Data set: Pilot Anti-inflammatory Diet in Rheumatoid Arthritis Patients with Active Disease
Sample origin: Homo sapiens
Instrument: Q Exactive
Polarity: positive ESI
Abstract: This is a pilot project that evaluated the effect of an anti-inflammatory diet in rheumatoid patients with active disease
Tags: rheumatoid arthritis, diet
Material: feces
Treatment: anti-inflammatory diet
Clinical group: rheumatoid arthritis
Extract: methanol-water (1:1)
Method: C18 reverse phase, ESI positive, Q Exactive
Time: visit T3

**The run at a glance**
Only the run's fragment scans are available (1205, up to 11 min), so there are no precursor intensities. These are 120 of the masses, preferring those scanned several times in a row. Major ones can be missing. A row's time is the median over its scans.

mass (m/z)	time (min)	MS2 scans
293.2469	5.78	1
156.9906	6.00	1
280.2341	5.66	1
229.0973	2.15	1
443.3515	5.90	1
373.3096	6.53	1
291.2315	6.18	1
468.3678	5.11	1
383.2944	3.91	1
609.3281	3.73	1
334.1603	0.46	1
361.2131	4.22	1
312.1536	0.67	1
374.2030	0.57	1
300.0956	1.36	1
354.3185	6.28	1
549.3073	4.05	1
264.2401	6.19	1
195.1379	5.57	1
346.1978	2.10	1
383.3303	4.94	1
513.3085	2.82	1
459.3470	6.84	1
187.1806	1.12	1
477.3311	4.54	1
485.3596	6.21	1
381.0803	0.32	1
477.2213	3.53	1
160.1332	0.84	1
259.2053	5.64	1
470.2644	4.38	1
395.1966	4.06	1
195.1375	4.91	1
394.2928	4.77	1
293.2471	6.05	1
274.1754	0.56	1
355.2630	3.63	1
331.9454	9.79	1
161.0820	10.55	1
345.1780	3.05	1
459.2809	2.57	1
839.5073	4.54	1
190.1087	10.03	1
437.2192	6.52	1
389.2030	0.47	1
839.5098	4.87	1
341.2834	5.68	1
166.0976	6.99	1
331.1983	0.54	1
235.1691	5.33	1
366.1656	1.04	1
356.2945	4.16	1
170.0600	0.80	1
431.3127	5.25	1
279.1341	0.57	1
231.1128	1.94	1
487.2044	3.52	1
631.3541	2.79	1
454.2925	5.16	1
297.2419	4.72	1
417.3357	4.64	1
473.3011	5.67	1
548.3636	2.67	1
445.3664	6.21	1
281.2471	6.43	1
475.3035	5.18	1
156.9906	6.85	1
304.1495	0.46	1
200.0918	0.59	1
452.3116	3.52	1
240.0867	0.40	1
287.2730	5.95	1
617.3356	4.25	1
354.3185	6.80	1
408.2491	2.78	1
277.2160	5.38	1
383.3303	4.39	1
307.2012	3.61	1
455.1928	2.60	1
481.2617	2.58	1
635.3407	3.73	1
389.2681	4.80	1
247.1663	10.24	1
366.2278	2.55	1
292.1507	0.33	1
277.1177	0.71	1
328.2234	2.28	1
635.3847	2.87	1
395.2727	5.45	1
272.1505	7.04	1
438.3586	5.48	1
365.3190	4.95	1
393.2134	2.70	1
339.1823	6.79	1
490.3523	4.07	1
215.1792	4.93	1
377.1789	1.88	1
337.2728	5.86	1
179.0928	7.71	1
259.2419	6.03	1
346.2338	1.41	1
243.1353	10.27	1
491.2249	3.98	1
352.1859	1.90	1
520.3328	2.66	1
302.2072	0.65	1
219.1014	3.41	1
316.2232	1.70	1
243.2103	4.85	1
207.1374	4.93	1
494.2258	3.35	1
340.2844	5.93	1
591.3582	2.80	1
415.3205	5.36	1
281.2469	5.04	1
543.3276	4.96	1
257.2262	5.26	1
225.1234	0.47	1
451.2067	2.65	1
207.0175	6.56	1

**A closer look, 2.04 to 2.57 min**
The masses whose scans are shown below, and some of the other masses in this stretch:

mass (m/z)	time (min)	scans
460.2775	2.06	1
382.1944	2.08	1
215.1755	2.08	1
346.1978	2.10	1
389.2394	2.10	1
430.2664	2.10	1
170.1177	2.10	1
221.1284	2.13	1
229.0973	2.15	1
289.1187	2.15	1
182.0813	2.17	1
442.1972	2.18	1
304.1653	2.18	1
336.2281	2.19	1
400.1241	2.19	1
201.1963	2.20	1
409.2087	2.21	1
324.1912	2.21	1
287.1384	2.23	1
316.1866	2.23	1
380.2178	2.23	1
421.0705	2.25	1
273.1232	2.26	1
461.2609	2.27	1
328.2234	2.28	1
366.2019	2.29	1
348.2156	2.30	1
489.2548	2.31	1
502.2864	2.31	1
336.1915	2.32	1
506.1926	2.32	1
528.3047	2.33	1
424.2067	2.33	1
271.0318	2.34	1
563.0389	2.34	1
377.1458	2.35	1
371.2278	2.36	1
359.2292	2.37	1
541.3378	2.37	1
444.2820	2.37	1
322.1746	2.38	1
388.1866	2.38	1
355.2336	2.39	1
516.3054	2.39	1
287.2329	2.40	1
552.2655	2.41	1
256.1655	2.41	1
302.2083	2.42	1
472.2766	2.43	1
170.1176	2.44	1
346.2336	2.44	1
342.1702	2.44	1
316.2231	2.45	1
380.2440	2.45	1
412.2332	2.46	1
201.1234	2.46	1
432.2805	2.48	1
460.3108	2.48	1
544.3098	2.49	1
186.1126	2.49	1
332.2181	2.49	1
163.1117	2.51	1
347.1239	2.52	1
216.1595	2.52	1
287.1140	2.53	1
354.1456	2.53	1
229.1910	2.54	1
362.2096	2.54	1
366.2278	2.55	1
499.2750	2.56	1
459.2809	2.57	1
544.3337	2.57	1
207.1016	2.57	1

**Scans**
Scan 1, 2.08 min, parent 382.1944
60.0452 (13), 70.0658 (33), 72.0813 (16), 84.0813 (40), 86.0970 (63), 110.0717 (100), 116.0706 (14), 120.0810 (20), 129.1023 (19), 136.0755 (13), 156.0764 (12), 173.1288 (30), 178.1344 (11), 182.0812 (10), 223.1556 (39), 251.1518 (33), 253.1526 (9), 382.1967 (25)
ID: [M+H]+ of C18H27N3O6; a weak lead is Ile-Ser-Tyr, CCC(C)C(N)C(=O)NC(CO)C(=O)NC(Cc1ccc(O)cc1)C(=O)O or something close to it. Likely class: Polypeptides.
Chance of each structure for C18H27N3O6 [M+H]+:
  Ile-Ser-Tyr, CCC(C)C(N)C(=O)NC(CO)C(=O)NC(Cc1ccc(O)cc1)C(=O)O 14%
  Leu-Ser-Tyr, CC(C)CC(N)C(=O)NC(CO)C(=O)NC(Cc1ccc(O)cc1)C(=O)O 4%
  something else 82%
Assigned peaks:
  382.1967 = precursor
  251.1518 = C14H21NO3+•
  182.0812 = C9H12NO3+
  178.1344 = C10H16N3+
  173.1288 = C8H17N2O2+
  156.0764 = C6H10N3O2+
  136.0755 = C8H10NO+
  129.1023 = C6H13N2O+
  120.0810 = C8H10N+
  116.0706 = C5H10NO2+
  110.0717 = C5H8N3+
  86.0970 = C5H12N+
  84.0813 = C5H10N+
  72.0813 = C4H10N+
  70.0658 = C4H8N+
  60.0452 = C2H6NO+

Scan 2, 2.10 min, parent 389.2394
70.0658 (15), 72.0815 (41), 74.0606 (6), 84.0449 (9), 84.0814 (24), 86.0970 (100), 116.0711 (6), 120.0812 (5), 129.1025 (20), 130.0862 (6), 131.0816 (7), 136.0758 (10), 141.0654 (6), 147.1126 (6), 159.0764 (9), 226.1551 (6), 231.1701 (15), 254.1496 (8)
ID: C17H33N4O6+; most likely C17H32N4O6 as [M+H]+. No structure assigned. Likely class: Polypeptides.
Assigned peaks:
  254.1496 = C12H20N3O3+
  231.1701 = C11H23N2O3+
  226.1551 = C11H20N3O2+
  159.0764 = C6H11N2O3+
  147.1126 = C6H15N2O2+
  141.0654 = C6H9N2O2+
  136.0758 = C8H10NO+
  131.0816 = C5H11N2O2+
  130.0862 = C6H12NO2+
  129.1025 = C6H13N2O+
  120.0812 = C8H10N+
  116.0711 = C5H10NO2+
  86.0970 = C5H12N+
  84.0814 = C5H10N+
  84.0449 = C4H6NO+
  74.0606 = C3H8NO+
  72.0815 = C4H10N+
  70.0658 = C4H8N+

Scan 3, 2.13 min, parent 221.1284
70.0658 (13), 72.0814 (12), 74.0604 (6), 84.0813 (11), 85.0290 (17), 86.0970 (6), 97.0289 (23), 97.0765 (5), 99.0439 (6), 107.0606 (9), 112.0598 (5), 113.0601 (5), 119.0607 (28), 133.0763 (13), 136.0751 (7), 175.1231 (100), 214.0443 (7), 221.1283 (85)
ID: C12H17N2O2+; most likely C12H16N2O2 as [M+H]+. No structure assigned.
Assigned peaks:
  221.1283 = precursor
  175.1231 = C11H15N2+
  136.0751 = C8H10NO+
  133.0763 = C8H9N2+
  119.0607 = C7H7N2+
  113.0601 = C6H9O2+
  107.0606 = C6H7N2+
  99.0439 = C5H7O2+
  97.0765 = C5H9N2+
  97.0289 = C5H5O2+
  86.0970 = C5H12N+
  85.0290 = C4H5O2+
  84.0813 = C5H10N+
  74.0604 = C3H8NO+
  72.0814 = C4H10N+
  70.0658 = C4H8N+

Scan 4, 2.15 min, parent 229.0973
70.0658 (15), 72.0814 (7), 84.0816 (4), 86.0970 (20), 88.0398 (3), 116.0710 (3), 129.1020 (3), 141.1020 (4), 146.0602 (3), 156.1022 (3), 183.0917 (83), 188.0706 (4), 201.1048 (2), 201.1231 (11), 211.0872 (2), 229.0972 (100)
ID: Ion formula probably C13H13N2O2+.
Assigned peaks:
  229.0972 = precursor
  188.0706 = C11H10NO2+
  183.0917 = C12H11N2+
  88.0398 = C3H6NO2+
  70.0658 = C4H8N+

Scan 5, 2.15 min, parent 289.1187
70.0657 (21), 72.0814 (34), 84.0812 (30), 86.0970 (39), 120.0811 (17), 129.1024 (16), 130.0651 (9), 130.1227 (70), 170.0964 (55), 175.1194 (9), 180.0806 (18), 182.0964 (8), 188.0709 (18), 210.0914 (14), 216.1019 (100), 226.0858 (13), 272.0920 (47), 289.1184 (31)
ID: C15H17N2O4+; most likely C15H16N2O4 as [M+H]+. No structure assigned.
Chance of each structure for C15H16N2O4 [M+H]+:
  O=C(O)CCC1NC(C(=O)O)Cc2c1[nH]c1ccccc21 27%
  something else 73%
Assigned peaks:
  289.1184 = precursor
  272.0920 = C15H14NO4+
  226.0858 = C14H12NO2+
  216.1019 = C13H14NO2+
  210.0914 = C14H12NO+
  188.0709 = C11H10NO2+
  182.0964 = C13H12N+
  180.0806 = C13H10N+
  170.0964 = C12H12N+
  130.0651 = C9H8N+
  120.0811 = C8H10N+
  86.0970 = C5H12N+
  84.0812 = C5H10N+
  72.0814 = C4H10N+
  70.0657 = C4H8N+

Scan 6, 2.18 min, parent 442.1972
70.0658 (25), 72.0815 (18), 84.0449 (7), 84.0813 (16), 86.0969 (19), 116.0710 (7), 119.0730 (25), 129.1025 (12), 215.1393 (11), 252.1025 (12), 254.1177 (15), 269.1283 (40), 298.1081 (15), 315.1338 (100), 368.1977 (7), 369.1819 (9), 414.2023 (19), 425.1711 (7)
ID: C23H28N3O6+; most likely C23H27N3O6 as [M+H]+. No structure assigned. Likely class: Carboxylic acids and derivatives.
Chance of each structure for C23H27N3O6 [M+H]+:
  CC(C)C1NC(=O)C(N)Cc2ccc(O)c(c2)Oc2ccc(cc2)CC(C(=O)O)NC1=O (in silico) 17%
  something else 83%
Assigned peaks:
  425.1711 = C23H25N2O6+
  414.2023 = C22H28N3O5+
  369.1819 = C21H25N2O4+
  368.1977 = C21H26N3O3+
  315.1338 = C17H19N2O4+
  298.1081 = C17H16NO4+
  269.1283 = C16H17N2O2+
  254.1177 = C16H16NO2+
  252.1025 = C16H14NO2+
  215.1393 = C10H19N2O3+
  129.1025 = C6H13N2O+
  119.0730 = C8H9N+•
  116.0710 = C5H10NO2+
  86.0969 = C5H12N+
  84.0813 = C5H10N+
  84.0449 = C4H6NO+
  72.0815 = C4H10N+
  70.0658 = C4H8N+

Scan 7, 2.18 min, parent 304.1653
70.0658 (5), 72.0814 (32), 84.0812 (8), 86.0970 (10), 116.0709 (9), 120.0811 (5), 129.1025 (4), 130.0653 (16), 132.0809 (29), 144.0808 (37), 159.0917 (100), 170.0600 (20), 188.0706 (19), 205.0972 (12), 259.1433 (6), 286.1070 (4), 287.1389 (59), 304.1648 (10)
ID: Likely tryptophylvaline, CC(C)C(NC(=O)C(N)Cc1c[nH]c2ccccc12)C(=O)O or a close isomer (C16H21N3O3, [M+H]+). Likely class: Carboxylic acids and derivatives.
Assigned peaks:
  304.1648 = precursor
  287.1389 = C16H19N2O3+
  259.1433 = C15H19N2O2+
  205.0972 = C11H13N2O2+
  188.0706 = C11H10NO2+
  170.0600 = C11H8NO+
  159.0917 = C10H11N2+
  144.0808 = C10H10N+
  132.0809 = C9H10N+
  130.0653 = C9H8N+
  129.1025 = C6H13N2O+
  120.0811 = C8H10N+
  116.0709 = C5H10NO2+
  86.0970 = C5H12N+
  84.0812 = C5H10N+
  72.0814 = C4H10N+
  70.0658 = C4H8N+

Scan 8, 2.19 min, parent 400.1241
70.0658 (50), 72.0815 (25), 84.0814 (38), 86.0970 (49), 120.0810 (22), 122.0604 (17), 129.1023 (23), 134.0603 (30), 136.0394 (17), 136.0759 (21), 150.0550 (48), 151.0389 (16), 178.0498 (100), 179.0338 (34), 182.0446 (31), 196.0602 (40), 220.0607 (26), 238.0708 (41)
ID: Ion formula C17H22NO10+; adduct and structure open.
Assigned peaks:
  238.0708 = C11H12NO5+
  220.0607 = C11H10NO4+
  196.0602 = C9H10NO4+
  182.0446 = C8H8NO4+
  179.0338 = C9H7O4+
  178.0498 = C9H8NO3+
  151.0389 = C8H7O3+
  150.0550 = C8H8NO2+
  136.0759 = C8H10NO+
  136.0394 = C7H6NO2+
  134.0603 = C8H8NO+
  122.0604 = C7H8NO+
  120.0810 = C8H10N+
  86.0970 = C5H12N+
  84.0814 = C5H10N+
  72.0815 = C4H10N+
  70.0658 = C4H8N+

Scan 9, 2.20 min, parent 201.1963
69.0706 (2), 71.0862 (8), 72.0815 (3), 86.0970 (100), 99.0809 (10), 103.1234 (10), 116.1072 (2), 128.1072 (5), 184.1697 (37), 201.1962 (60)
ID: [M+H]+ of C11H24N2O; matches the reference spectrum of CCCCCC(=O)NCCCCCN.
Assigned peaks:
  201.1962 = precursor
  184.1697 = C11H22NO+
  128.1072 = C7H14NO+ from *CNC(=O)CCCCC
  116.1072 = C6H14NO+ from *NC(=O)CCCCC
  103.1234 = C5H15N2+ from *NCCCCCN
  99.0809 = C6H11O+ from *C(=O)CCCCC
  86.0970 = C5H12N+ from *CCCCCN
  71.0862 = C5H11+ from *CCCCC
  69.0706 = C5H9+

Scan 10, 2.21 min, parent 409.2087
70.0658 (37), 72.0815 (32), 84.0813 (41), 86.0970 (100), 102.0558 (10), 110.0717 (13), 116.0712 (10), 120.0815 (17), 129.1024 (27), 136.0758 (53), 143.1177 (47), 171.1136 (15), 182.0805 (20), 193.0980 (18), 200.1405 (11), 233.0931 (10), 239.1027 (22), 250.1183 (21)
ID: C19H29N4O6+; most likely C19H28N4O6 as [M+H]+. No structure assigned. Likely class: Polypeptides.
Assigned peaks:
  250.1183 = C12H16N3O3+
  239.1027 = C11H15N2O4+
  233.0931 = C12H13N2O3+
  200.1405 = C9H18N3O2+
  193.0980 = C10H13N2O2+
  182.0805 = C9H12NO3+
  171.1136 = C8H15N2O2+
  143.1177 = C7H15N2O+
  136.0758 = C8H10NO+
  129.1024 = C6H13N2O+
  120.0815 = C8H10N+
  116.0712 = C5H10NO2+
  110.0717 = C5H8N3+
  102.0558 = C4H8NO2+
  86.0970 = C5H12N+
  84.0813 = C5H10N+
  72.0815 = C4H10N+
  70.0658 = C4H8N+

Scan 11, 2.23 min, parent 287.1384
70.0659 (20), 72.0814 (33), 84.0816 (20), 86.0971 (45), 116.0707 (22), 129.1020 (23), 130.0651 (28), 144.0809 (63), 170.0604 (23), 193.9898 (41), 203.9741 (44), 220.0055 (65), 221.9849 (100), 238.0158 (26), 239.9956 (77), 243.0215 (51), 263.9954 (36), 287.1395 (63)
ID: Comes out with scan 7, and the two masses fit one molecule, C16H21N3O3, as [M+H]+ there and [M+H-NH3]+ here. That would make the ion C16H19N2O3+.

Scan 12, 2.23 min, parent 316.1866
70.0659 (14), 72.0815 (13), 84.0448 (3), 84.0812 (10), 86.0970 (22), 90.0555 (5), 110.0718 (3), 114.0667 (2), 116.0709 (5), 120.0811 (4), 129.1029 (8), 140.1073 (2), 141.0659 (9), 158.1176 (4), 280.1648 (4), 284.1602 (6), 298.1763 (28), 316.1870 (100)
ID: Ion formula C14H26N3O5+; adduct and structure open.
Assigned peaks:
  316.1870 = precursor
  298.1763 = C14H24N3O4+
  284.1602 = C13H22N3O4+
  280.1648 = C14H22N3O3+
  158.1176 = C8H16NO2+
  141.0659 = C6H9N2O2+
  140.1073 = C8H14NO+
  129.1029 = C6H13N2O+
  120.0811 = C8H10N+
  116.0709 = C5H10NO2+
  114.0667 = C4H8N3O+
  110.0718 = C5H8N3+
  90.0555 = C3H8NO2+
  86.0970 = C5H12N+
  84.0812 = C5H10N+
  84.0448 = C4H6NO+
  72.0815 = C4H10N+
  70.0659 = C4H8N+

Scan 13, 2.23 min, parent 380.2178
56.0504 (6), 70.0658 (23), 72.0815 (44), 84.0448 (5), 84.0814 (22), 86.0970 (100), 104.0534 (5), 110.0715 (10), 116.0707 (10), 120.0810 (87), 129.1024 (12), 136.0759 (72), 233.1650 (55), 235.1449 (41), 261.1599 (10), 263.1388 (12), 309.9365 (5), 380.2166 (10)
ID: [M+H]+ of C19H29N3O5; a weak lead is Tyr-Val-Val, CC(C)C(NC(=O)C(NC(=O)C(N)Cc1ccc(O)cc1)C(C)C)C(=O)O or something close to it.
Chance of each structure for C19H29N3O5 [M+H]+:
  Tyr-Val-Val, CC(C)C(NC(=O)C(NC(=O)C(N)Cc1ccc(O)cc1)C(C)C)C(=O)O 35%
  something else 65%
Assigned peaks:
  380.2166 = precursor
  263.1388 = C14H19N2O3+
  261.1599 = C15H21N2O2+
  235.1449 = C13H19N2O2+
  233.1650 = C14H21N2O+
  136.0759 = C8H10NO+
  129.1024 = C6H13N2O+
  120.0810 = C8H10N+
  116.0707 = C5H10NO2+
  110.0715 = C5H8N3+
  86.0970 = C5H12N+
  84.0814 = C5H10N+
  84.0448 = C4H6NO+
  72.0815 = C4H10N+
  70.0658 = C4H8N+
  56.0504 = C3H6N+

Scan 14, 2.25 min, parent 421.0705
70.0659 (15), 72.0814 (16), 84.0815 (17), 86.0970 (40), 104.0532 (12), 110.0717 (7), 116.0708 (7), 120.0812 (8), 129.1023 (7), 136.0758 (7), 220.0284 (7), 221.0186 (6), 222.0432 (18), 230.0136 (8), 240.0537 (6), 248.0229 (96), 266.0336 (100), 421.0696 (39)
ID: Low-mass fragments fit 136.0758 C8H10NO+, 129.1023 C6H13N2O+, 120.0812 C8H10N+, 116.0708 C5H10NO2+, 86.0970 C5H12N+, 84.0815 C5H10N+, 72.0814 C4H10N+, 70.0659 C4H8N+. Ranked ion formulas (unconfirmed): C18H17N2O8S+ 0.13.

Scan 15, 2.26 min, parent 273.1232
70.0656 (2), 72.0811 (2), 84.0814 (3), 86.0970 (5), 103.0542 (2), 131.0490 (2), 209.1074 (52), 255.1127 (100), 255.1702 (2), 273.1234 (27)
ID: C15H17N2O3+; most likely C15H16N2O3 as [M+H]+. No structure assigned. Likely class: Carboxylic acids and derivatives.
Assigned peaks:
  273.1234 = precursor
  255.1127 = C15H15N2O2+
  209.1074 = C14H13N2+
  86.0970 = C5H12N+

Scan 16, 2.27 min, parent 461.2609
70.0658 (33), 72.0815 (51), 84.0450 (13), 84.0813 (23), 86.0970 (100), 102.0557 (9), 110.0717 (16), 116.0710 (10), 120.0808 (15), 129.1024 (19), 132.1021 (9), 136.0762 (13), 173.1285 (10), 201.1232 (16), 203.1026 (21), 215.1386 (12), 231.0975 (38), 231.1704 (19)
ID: C20H37N4O8+; most likely C20H36N4O8 as [M+H]+. No structure assigned.
Assigned peaks:
  231.1704 = C11H23N2O3+
  231.0975 = C9H15N2O5+
  215.1386 = C10H19N2O3+
  203.1026 = C8H15N2O4+
  201.1232 = C9H17N2O3+
  173.1285 = C8H17N2O2+
  136.0762 = C8H10NO+
  132.1021 = C6H14NO2+
  129.1024 = C6H13N2O+
  120.0808 = C8H10N+
  116.0710 = C5H10NO2+
  110.0717 = C5H8N3+
  102.0557 = C4H8NO2+
  86.0970 = C5H12N+
  84.0813 = C5H10N+
  84.0450 = C4H6NO+
  72.0815 = C4H10N+
  70.0658 = C4H8N+

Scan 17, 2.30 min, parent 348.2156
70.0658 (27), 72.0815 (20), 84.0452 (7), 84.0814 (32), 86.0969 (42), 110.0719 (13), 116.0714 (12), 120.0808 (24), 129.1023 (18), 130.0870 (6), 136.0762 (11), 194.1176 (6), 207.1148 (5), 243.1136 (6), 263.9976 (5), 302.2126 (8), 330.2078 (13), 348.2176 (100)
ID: Formula only (level 4): C20H29NO4, [M+H]+.
Assigned peaks:
  348.2176 = precursor
  330.2078 = C20H28NO3+
  302.2126 = C19H28NO2+
  194.1176 = C11H16NO2+
  136.0762 = C8H10NO+
  130.0870 = C6H12NO2+
  120.0808 = C8H10N+
  116.0714 = C5H10NO2+
  86.0969 = C5H12N+
  84.0814 = C5H10N+
  84.0452 = C4H6NO+
  72.0815 = C4H10N+
  70.0658 = C4H8N+

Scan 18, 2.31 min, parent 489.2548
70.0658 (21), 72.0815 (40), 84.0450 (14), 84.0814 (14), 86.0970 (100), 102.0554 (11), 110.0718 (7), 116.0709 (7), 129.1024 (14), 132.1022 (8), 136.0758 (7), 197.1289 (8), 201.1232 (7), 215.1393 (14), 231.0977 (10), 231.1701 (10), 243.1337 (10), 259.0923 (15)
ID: C21H37N4O9+; most likely C21H36N4O9 as [M+H]+. No structure assigned. Likely class: Polypeptides.
Assigned peaks:
  259.0923 = C10H15N2O6+
  243.1337 = C11H19N2O4+
  231.1701 = C11H23N2O3+
  231.0977 = C9H15N2O5+
  215.1393 = C10H19N2O3+
  201.1232 = C9H17N2O3+
  197.1289 = C10H17N2O2+
  136.0758 = C8H10NO+
  132.1022 = C6H14NO2+
  129.1024 = C6H13N2O+
  116.0709 = C5H10NO2+
  110.0718 = C5H8N3+
  102.0554 = C4H8NO2+
  86.0970 = C5H12N+
  84.0814 = C5H10N+
  84.0450 = C4H6NO+
  72.0815 = C4H10N+
  70.0658 = C4H8N+

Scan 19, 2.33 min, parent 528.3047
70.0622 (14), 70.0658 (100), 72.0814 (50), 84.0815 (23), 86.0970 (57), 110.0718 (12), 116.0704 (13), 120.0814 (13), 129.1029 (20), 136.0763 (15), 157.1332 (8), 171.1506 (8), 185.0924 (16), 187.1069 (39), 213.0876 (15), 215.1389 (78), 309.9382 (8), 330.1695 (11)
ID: Low-mass fragments fit 136.0763 C8H10NO+, 129.1029 C6H13N2O+, 120.0814 C8H10N+, 116.0704 C5H10NO2+, 86.0970 C5H12N+, 84.0815 C5H10N+, 72.0814 C4H10N+, 70.0658 C4H8N+.

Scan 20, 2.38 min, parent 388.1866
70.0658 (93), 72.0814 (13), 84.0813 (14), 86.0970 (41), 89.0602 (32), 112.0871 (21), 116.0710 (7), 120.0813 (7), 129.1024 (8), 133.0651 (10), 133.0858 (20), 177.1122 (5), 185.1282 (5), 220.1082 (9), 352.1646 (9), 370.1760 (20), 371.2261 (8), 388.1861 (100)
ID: Formula C20H25N3O5 ([M+H]+), rings plus double bonds: 10. No structure assigned.
Assigned peaks:
  388.1861 = precursor
  370.1760 = C20H24N3O4+
  352.1646 = C20H22N3O3+
  220.1082 = C11H14N3O2+
  185.1282 = C9H17N2O2+
  133.0651 = C9H9O+
  129.1024 = C6H13N2O+
  120.0813 = C8H10N+
  116.0710 = C5H10NO2+
  112.0871 = C5H10N3+
  86.0970 = C5H12N+
  84.0813 = C5H10N+
  72.0814 = C4H10N+
  70.0658 = C4H8N+

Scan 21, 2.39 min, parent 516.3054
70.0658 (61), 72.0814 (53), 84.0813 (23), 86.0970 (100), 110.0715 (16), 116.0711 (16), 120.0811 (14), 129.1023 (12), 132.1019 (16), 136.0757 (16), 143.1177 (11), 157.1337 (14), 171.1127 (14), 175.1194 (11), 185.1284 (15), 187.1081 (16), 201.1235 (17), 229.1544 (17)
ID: Ion formula C23H42N5O8+; adduct and structure open.
Assigned peaks:
  229.1544 = C11H21N2O3+
  201.1235 = C9H17N2O3+
  187.1081 = C8H15N2O3+
  185.1284 = C9H17N2O2+
  175.1194 = C6H15N4O2+
  171.1127 = C8H15N2O2+
  157.1337 = C8H17N2O+
  143.1177 = C7H15N2O+
  136.0757 = C8H10NO+
  132.1019 = C6H14NO2+
  129.1023 = C6H13N2O+
  120.0811 = C8H10N+
  116.0711 = C5H10NO2+
  110.0715 = C5H8N3+
  86.0970 = C5H12N+
  84.0813 = C5H10N+
  72.0814 = C4H10N+
  70.0658 = C4H8N+

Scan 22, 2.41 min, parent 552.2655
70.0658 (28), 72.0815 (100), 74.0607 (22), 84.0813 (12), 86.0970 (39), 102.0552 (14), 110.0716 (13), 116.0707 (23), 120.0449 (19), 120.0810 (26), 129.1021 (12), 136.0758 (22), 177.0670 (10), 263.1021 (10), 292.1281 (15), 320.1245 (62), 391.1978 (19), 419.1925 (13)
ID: Low-mass fragments fit 136.0758 C8H10NO+, 120.0810 C8H10N+, 116.0707 C5H10NO2+, 102.0552 C4H8NO2+, 86.0970 C5H12N+, 84.0813 C5H10N+, 74.0607 C3H8NO+, 72.0815 C4H10N+, 70.0658 C4H8N+.

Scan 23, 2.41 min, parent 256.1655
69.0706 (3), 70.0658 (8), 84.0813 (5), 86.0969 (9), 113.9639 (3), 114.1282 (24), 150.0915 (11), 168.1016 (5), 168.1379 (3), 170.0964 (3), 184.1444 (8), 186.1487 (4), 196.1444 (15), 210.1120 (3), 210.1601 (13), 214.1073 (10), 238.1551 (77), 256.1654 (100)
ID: C12H22N3O3+; most likely C12H21N3O3 as [M+H]+. No structure assigned. Likely class: Carboxylic acids and derivatives.
Assigned peaks:
  256.1654 = precursor
  238.1551 = C12H20N3O2+
  210.1601 = C11H20N3O+
  196.1444 = C10H18N3O+
  186.1487 = C10H20NO2+
  184.1444 = C9H18N3O+
  168.1016 = C9H14NO2+
  150.0915 = C9H12NO+
  114.1282 = C7H16N+
  86.0969 = C5H12N+
  84.0813 = C5H10N+
  70.0658 = C4H8N+

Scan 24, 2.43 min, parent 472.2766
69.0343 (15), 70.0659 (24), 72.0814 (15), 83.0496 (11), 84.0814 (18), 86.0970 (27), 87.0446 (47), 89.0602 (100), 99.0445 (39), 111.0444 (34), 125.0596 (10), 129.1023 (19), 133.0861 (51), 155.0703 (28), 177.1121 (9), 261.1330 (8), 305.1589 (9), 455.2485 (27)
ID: Ion formula C20H42NO11+; adduct and structure open.
Assigned peaks:
  455.2485 = C20H39O11+
  177.1121 = C8H17O4+
  155.0703 = C8H11O3+
  133.0861 = C6H13O3+
  125.0596 = C7H9O2+
  111.0444 = C6H7O2+
  99.0445 = C5H7O2+
  89.0602 = C4H9O2+
  87.0446 = C4H7O2+
  83.0496 = C5H7O+
  69.0343 = C4H5O+

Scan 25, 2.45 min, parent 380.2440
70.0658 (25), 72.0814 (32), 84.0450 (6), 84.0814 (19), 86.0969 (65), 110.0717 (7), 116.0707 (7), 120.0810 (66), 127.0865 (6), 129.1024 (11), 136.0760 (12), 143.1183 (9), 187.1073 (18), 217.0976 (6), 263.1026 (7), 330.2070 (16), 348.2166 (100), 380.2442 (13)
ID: Low-mass fragments fit 143.1183 C7H15N2O+, 136.0760 C8H10NO+, 129.1024 C6H13N2O+, 120.0810 C8H10N+, 116.0707 C5H10NO2+, 86.0969 C5H12N+, 84.0814 C5H10N+, 84.0450 C4H6NO+, 72.0814 C4H10N+, 70.0658 C4H8N+. Ranked ion formulas (unconfirmed): C21H34NO5+ 0.37.

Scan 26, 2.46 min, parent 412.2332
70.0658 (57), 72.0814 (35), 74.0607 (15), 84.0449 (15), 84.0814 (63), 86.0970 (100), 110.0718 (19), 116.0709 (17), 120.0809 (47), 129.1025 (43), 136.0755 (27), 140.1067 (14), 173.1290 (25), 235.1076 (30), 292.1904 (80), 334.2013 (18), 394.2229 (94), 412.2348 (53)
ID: Losses from the precursor: H2O to 394.2229. Low-mass fragments fit 173.1290 C8H17N2O2+, 129.1025 C6H13N2O+, 120.0809 C8H10N+, 116.0709 C5H10NO2+, 86.0970 C5H12N+, 84.0814 C5H10N+, 84.0449 C4H6NO+, 74.0607 C3H8NO+, 72.0814 C4H10N+, 70.0658 C4H8N+. Ranked ion formulas (unconfirmed): C22H30N5O3+ 0.16.

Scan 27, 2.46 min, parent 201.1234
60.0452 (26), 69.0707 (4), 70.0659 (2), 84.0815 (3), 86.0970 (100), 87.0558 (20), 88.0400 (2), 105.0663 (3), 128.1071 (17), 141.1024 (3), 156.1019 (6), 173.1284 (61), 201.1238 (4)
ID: Ion formula C9H17N2O3+; adduct and structure open. Likely class: Carboxylic acids and derivatives.
Assigned peaks:
  201.1238 = precursor
  173.1284 = C8H17N2O2+
  156.1019 = C8H14NO2+
  128.1071 = C7H14NO+
  87.0558 = C3H7N2O+
  86.0970 = C5H12N+
  60.0452 = C2H6NO+

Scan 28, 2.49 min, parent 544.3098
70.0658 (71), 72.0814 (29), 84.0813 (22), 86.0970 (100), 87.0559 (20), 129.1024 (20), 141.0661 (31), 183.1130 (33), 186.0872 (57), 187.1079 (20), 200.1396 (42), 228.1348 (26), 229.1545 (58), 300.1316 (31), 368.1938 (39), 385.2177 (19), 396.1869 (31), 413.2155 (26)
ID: Low-mass fragments fit 141.0661 C6H9N2O2+, 129.1024 C6H13N2O+, 87.0559 C3H7N2O+, 86.0970 C5H12N+, 84.0813 C5H10N+, 72.0814 C4H10N+, 70.0658 C4H8N+.

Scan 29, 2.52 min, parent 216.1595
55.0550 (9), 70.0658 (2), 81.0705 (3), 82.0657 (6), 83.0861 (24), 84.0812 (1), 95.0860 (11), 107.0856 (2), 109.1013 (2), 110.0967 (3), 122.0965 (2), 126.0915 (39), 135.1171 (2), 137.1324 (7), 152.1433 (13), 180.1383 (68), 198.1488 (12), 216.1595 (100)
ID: Ion formula C11H22NO3+; adduct and structure open.
Assigned peaks:
  216.1595 = precursor
  198.1488 = C11H20NO2+
  180.1383 = C11H18NO+
  152.1433 = C10H18N+
  137.1324 = C10H17+
  126.0915 = C7H12NO+
  110.0967 = C7H12N+
  95.0860 = C7H11+
  83.0861 = C6H11+
  82.0657 = C5H8N+
  81.0705 = C6H9+
  55.0550 = C4H7+

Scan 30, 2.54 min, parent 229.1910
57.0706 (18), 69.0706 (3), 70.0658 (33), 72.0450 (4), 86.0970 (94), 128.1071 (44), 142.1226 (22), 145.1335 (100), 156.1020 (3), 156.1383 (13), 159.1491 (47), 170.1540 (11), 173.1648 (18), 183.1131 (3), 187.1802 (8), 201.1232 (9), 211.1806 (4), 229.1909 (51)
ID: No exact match. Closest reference: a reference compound, CCC(=O)NCCCCCNC(C)=O ([M+H]+ 201.1598), shifted by +28.0313 (+C2H4). 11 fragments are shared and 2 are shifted. Formula C12H24N2O2, [M+H]+. Treat the relationship as a lead only.
Assigned peaks:
  229.1909 = precursor
  211.1806 = C12H23N2O+
  187.1802 = C10H23N2O+
  173.1648 = C9H21N2O+
  170.1540 = C10H20NO+
  159.1491 = C8H19N2O+
  156.1383 = C9H18NO+
  145.1335 = C7H17N2O+
  142.1226 = C8H16NO+
  128.1071 = C7H14NO+
  86.0970 = C5H12N+
  72.0450 = C3H6NO+
  70.0658 = C4H8N+
  69.0706 = C5H9+

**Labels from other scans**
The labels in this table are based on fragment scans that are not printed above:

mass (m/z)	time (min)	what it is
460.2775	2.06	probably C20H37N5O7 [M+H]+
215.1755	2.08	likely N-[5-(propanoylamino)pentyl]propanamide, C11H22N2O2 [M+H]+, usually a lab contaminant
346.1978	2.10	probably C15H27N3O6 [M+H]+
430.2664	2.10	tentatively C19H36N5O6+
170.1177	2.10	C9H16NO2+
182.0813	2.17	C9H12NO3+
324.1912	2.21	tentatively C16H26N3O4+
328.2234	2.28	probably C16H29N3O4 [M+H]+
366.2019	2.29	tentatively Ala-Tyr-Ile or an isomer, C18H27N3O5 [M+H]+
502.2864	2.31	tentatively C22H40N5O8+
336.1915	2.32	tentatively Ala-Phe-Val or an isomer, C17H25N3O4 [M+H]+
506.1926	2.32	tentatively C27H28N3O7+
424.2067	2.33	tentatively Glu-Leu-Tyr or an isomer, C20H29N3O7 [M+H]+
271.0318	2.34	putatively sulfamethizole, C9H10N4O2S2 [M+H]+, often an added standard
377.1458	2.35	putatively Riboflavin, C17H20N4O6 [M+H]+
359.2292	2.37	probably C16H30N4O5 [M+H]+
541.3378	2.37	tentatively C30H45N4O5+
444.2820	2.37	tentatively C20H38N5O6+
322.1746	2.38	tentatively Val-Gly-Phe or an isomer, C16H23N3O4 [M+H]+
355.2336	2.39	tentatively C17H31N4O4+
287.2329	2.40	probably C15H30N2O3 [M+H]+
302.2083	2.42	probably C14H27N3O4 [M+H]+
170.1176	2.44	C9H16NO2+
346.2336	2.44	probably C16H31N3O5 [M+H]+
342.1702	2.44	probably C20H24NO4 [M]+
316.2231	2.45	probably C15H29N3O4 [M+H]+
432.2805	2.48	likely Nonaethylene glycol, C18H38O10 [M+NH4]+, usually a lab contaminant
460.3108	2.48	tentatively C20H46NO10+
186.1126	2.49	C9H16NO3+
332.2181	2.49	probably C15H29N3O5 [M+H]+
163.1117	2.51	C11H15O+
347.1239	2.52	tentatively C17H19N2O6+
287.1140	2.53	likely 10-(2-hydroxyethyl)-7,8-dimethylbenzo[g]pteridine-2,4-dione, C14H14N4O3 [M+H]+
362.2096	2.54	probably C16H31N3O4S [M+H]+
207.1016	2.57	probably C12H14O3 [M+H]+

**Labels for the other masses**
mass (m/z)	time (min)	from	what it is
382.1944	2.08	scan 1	tentatively Ile-Ser-Tyr or an isomer, C18H27N3O6 [M+H]+
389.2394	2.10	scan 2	probably C17H32N4O6 [M+H]+
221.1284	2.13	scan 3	probably C12H16N2O2 [M+H]+
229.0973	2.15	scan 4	tentatively C13H13N2O2+
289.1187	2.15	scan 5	probably C15H16N2O4 [M+H]+
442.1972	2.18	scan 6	probably C23H27N3O6 [M+H]+
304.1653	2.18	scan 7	likely tryptophylvaline or an isomer, C16H21N3O3 [M+H]+
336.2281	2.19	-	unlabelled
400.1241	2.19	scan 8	C17H22NO10+
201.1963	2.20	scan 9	putatively CCCCCC(=O)NCCCCCN, C11H24N2O [M+H]+
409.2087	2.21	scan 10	probably C19H28N4O6 [M+H]+
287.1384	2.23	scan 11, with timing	probably [M+H-NH3]+ of the molecule that gives 304.1653 (likely tryptophylvaline or an isomer)
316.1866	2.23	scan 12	C14H26N3O5+
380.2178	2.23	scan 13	tentatively Tyr-Val-Val or an isomer, C19H29N3O5 [M+H]+
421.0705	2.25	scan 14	unlabelled
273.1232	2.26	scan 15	probably C15H16N2O3 [M+H]+
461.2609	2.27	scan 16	probably C20H36N4O8 [M+H]+
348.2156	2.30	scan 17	probably C20H29NO4 [M+H]+
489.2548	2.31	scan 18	probably C21H36N4O9 [M+H]+
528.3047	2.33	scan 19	unlabelled
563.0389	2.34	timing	probably [2M+Na]+ of the molecule that gives 271.0318 (putatively sulfamethizole), often an added standard
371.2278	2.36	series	likely an ethoxylated polymer, in a series 44.026 Da apart in neutral mass
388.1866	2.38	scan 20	probably C20H25N3O5 [M+H]+
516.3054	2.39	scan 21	C23H42N5O8+
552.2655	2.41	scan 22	unlabelled
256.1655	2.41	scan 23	probably C12H21N3O3 [M+H]+
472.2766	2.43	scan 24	C20H42NO11+
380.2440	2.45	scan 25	unlabelled
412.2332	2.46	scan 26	unlabelled
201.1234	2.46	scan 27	C9H17N2O3+
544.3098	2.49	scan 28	unlabelled
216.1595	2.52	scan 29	C11H22NO3+
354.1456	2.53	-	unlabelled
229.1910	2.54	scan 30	probably C12H24N2O2 [M+H]+
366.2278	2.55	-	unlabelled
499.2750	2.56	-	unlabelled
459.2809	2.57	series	likely an ethoxylated polymer, in a series 44.026 Da apart in neutral mass
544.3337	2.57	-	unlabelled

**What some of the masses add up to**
- At 2.18 min, 2 masses probably come from one molecule, likely tryptophylvaline or an isomer (C16H21N3O3): 304.1653 [M+H]+ and 287.1384 [M+H-NH3]+.
- At 2.34 min, 2 masses probably come from one molecule, putatively sulfamethizole (C9H10N4O2S2), often an added standard: 271.0318 [M+H]+ and 563.0389 [2M+Na]+.